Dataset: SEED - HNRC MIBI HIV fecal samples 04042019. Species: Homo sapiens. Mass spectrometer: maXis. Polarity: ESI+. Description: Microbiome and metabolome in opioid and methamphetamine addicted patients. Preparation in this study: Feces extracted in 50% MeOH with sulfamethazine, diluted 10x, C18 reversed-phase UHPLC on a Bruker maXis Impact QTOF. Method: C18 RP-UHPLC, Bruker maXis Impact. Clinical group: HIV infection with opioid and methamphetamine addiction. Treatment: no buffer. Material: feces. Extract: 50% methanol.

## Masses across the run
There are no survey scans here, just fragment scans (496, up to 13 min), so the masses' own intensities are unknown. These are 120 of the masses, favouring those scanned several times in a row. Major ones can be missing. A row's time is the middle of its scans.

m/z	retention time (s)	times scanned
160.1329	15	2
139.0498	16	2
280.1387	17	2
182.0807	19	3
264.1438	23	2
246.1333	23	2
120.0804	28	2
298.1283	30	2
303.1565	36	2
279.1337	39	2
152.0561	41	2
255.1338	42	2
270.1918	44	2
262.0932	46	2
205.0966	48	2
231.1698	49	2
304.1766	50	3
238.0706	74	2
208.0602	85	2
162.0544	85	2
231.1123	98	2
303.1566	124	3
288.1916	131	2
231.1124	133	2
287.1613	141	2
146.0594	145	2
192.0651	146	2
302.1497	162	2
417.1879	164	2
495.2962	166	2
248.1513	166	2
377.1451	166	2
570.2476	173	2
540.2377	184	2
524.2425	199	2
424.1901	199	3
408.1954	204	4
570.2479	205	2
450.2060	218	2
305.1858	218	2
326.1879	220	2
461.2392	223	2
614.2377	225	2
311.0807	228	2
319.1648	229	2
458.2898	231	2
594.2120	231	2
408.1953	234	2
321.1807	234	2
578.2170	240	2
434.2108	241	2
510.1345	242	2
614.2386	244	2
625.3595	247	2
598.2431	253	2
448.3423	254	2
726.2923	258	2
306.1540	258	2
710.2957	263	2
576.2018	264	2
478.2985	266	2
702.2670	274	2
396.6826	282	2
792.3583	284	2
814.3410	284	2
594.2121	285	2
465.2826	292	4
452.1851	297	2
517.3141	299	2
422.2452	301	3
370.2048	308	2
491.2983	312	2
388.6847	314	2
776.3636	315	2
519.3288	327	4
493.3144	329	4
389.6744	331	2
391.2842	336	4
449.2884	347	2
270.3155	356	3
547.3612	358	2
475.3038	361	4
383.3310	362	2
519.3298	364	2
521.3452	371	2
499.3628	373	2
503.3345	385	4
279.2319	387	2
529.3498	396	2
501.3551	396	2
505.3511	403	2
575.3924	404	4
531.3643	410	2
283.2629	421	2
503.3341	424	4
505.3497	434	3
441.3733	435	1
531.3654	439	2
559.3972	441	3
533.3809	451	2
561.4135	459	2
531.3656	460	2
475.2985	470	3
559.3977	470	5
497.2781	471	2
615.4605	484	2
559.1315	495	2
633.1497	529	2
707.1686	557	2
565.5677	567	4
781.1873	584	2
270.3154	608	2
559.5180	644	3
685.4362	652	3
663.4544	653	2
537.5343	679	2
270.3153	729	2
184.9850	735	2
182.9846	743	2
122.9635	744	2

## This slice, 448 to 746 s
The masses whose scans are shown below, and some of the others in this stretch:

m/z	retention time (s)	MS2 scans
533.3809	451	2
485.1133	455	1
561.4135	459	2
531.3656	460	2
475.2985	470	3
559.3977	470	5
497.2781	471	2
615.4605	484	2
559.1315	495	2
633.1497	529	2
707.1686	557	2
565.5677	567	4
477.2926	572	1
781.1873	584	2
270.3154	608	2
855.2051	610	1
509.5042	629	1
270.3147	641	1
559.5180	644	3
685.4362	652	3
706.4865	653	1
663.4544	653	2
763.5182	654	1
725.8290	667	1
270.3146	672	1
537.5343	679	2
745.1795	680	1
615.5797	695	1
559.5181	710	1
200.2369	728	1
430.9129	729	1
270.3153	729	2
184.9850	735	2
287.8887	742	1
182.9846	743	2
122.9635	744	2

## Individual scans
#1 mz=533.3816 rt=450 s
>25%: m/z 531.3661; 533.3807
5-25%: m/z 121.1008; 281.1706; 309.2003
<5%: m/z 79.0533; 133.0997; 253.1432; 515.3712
Ion formula probably C30H54NaO6+. A better scan would help confirm this.

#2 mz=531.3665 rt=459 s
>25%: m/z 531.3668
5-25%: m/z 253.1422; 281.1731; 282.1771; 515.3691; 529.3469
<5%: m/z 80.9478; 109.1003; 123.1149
Ion formula probably C30H52NaO6+. A better scan would help confirm this.

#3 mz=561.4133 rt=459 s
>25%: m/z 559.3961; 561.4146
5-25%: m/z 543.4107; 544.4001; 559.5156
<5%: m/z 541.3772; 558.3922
Ion formula probably C34H57O6+.

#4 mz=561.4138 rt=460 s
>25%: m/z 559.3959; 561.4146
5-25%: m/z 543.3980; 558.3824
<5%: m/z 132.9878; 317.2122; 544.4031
Ion formula probably C34H57O6+. A better scan would help confirm this.

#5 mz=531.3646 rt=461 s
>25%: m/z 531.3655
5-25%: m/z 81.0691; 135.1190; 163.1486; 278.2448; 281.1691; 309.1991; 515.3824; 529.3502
Ion formula probably C30H52NaO6+. A better scan would help confirm this.

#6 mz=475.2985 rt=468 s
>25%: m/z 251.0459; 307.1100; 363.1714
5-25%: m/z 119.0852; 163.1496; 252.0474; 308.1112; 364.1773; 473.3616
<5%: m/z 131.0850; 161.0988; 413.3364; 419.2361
C28H44O4P+; most likely C28H43O4P as [M+H]+. No structure assigned. Estimated probability 0.89. Likely class: Organic phosphoric acids and derivatives.
Peak formulas, by exact mass: 119.0852 = C9H11+; 131.0850 = C10H11+; 251.0459 = C12H12O4P+; 307.1100 = C16H20O4P+; 363.1714 = C20H28O4P+

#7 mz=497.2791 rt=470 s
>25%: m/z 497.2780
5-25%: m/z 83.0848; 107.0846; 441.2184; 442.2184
The ion is C28H43NaO4P+. Another ion of the same compound would help confirm this.

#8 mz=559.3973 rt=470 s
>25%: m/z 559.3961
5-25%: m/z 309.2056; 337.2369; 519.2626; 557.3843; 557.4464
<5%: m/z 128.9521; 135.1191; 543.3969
Candidate ion formulas, none certain: C34H55O6+ 0.34. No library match.

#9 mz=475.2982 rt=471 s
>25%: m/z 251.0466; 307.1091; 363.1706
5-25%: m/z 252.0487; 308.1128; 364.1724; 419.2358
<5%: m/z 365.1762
C28H44O4P+; most likely C28H43O4P as [M+H]+. No structure assigned. Estimated probability 0.90.
Peak formulas, by exact mass: 251.0466 = C12H12O4P+; 307.1091 = C16H20O4P+; 363.1706 = C20H28O4P+

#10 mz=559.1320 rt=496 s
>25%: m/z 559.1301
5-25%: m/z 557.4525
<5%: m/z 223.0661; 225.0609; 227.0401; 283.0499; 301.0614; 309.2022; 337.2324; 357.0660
Reads as siloxane background ion. A better scan would help confirm this. Estimated probability 0.93.

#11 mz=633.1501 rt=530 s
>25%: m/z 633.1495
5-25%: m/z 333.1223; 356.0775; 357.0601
Reads as siloxane background ion. A better scan would help confirm this. Estimated probability 0.93.

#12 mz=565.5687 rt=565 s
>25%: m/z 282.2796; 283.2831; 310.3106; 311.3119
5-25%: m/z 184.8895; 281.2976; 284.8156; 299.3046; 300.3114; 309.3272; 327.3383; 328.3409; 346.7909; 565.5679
Ion formula probably C36H73N2O2+. The call may need more than this one scan. Estimated probability 0.62.
Peak formulas, by exact mass: 282.2796 = C18H36NO+; 299.3046 = C18H39N2O+; 310.3106 = C20H40NO+; 565.5679 = C36H73N2O2+ (precursor)
Chance of each structure for C36H72N2O2 [M+H]+: N-[2-(hexadecanoylamino)ethyl]octadecanamide, CCCCCCCCCCCCCCCCCC(=O)NCCNC(=O)CCCCCCCCCCCCCCC (8%); CCCCCCCCCCCCCCCC(=O)NCCN(CC)C(=O)CCCCCCCCCCCCCCC (in silico) (4%); none of these (88%)

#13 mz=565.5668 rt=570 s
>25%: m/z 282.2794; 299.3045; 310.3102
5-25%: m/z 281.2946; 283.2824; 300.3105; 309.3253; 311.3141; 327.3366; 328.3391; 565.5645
Likely N-[2-(hexadecanoylamino)ethyl]octadecanamide, CCCCCCCCCCCCCCCCCC(=O)NCCNC(=O)CCCCCCCCCCCCCCC or a close isomer (C36H72N2O2, [M+H]+). Estimated probability 0.73.
Peak formulas, by exact mass: 281.2946 = C18H37N2+; 282.2794 = C18H36NO+; 299.3045 = C18H39N2O+; 309.3253 = C20H41N2+; 310.3102 = C20H40NO+; 327.3366 = C20H43N2O+; 565.5645 = C36H73N2O2+ (precursor)

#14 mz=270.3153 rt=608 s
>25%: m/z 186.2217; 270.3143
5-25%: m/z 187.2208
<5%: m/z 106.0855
The ion is C18H40N+. Estimated probability 0.99.
Peak formulas, by exact mass: 186.2217 = C12H28N+; 270.3143 = C18H40N+ (precursor)

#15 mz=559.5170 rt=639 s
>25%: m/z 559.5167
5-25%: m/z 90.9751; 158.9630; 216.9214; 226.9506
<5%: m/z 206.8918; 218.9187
Reads as inorganic or metal-containing ion. Estimated probability 0.80.

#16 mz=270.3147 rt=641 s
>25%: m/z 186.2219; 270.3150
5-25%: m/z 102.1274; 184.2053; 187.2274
The ion is C18H40N+. Estimated probability 1.00.
Peak formulas, by exact mass: 102.1274 = C6H16N+; 184.2053 = C12H26N+; 186.2219 = C12H28N+; 270.3150 = C18H40N+ (precursor)

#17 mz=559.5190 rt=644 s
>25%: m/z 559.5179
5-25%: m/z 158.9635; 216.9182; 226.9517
Reads as inorganic or metal-containing ion. Estimated probability 0.80.

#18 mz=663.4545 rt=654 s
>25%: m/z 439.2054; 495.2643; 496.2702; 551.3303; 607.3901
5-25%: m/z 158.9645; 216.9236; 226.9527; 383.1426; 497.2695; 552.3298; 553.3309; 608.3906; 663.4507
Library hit: Tris(2,4-di-tert-butylphenyl)phosphate; C42H63O4P; [M+H]+; CC(C)(C)c1ccc(OP(=O)(Oc2ccc(C(C)(C)C)cc2C(C)(C)C)Oc2ccc(C(C)(C)C)cc2C(C)(C)C)c(C(C)(C)C)c1. Isomers are not excluded.
Peak formulas, by exact mass: 495.2643 = C30H40O4P+; 607.3901 = C38H56O4P+; 663.4507 = C42H64O4P+ (precursor)

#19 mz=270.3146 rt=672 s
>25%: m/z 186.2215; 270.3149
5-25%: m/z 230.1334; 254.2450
The ion is C18H40N+. Estimated probability 0.99.
Peak formulas, by exact mass: 186.2215 = C12H28N+; 270.3149 = C18H40N+ (precursor)

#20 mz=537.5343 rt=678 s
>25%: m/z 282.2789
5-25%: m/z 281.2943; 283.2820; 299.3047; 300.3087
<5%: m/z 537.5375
Tentatively N-[2-(hexadecanoylamino)ethyl]hexadecanamide, CCCCCCCCCCCCCCCC(=O)NCCNC(=O)CCCCCCCCCCCCCCC or a related isomer (C34H68N2O2, [M+H]+). Estimated probability 0.68.
Peak formulas, by exact mass: 281.2943 = C18H37N2+; 282.2789 = C18H36NO+; 299.3047 = C18H39N2O+; 537.5375 = C34H69N2O2+ (precursor)

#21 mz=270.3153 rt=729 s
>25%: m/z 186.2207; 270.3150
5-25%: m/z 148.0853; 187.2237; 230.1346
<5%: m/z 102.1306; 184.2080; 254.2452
The ion is C18H40N+. Estimated probability 0.99.
Peak formulas, by exact mass: 186.2207 = C12H28N+; 270.3150 = C18H40N+ (precursor)

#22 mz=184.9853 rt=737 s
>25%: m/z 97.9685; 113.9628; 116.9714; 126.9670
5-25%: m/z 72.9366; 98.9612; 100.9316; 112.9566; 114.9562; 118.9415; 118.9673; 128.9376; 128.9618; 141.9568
Reads as inorganic or metal-containing ion. Estimated probability 0.80.

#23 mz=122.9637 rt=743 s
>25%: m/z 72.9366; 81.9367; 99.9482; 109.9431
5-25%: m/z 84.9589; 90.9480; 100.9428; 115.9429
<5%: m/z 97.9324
Reads as inorganic or metal-containing ion. Estimated probability 0.80.

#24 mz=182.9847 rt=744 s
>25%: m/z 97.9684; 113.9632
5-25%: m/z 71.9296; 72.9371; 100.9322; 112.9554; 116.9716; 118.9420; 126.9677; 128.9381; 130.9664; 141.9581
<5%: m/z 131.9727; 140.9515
Reads as inorganic or metal-containing ion. Estimated probability 0.80.

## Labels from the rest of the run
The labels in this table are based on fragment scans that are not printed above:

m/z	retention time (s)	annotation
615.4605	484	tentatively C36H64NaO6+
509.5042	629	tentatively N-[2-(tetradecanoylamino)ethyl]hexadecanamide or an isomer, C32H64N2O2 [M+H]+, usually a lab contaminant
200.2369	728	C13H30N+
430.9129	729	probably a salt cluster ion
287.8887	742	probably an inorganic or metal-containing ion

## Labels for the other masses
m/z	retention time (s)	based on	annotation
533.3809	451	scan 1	tentatively C30H54NaO6+
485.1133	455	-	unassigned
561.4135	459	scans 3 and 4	tentatively C34H57O6+
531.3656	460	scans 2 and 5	tentatively C30H52NaO6+
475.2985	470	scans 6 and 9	probably C28H43O4P [M+H]+
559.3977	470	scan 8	unassigned
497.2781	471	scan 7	probably C28H43NaO4P+
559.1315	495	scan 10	probably a siloxane background ion
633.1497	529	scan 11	probably a siloxane background ion
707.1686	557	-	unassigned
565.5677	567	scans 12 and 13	likely N-[2-(hexadecanoylamino)ethyl]octadecanamide or an isomer, C36H72N2O2 [M+H]+, usually a lab contaminant
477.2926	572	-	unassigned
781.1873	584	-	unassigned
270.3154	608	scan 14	C18H40N+
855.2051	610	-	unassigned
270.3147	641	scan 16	C18H40N+
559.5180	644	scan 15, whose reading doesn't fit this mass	unassigned
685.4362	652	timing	probably [M+Na]+ of the molecule that gives 663.4544 (putatively Tris(2,4-di-tert-butylphenyl)phosphate), usually a lab contaminant
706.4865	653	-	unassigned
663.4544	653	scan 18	putatively Tris(2,4-di-tert-butylphenyl)phosphate, C42H63O4P [M+H]+, usually a lab contaminant
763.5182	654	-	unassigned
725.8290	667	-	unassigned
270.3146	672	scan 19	C18H40N+
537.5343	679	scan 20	tentatively N-[2-(hexadecanoylamino)ethyl]hexadecanamide or an isomer, C34H68N2O2 [M+H]+, usually a lab contaminant
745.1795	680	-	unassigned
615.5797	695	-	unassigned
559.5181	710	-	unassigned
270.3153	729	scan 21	C18H40N+
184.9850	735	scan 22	probably an inorganic or metal-containing ion
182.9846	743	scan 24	probably an inorganic or metal-containing ion
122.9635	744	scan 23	probably an inorganic or metal-containing ion

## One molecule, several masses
- At 653 s, 2 masses probably come from one molecule, putatively Tris(2,4-di-tert-butylphenyl)phosphate (C42H63O4P), usually a lab contaminant: 663.4544 [M+H]+ and 685.4362 [M+Na]+.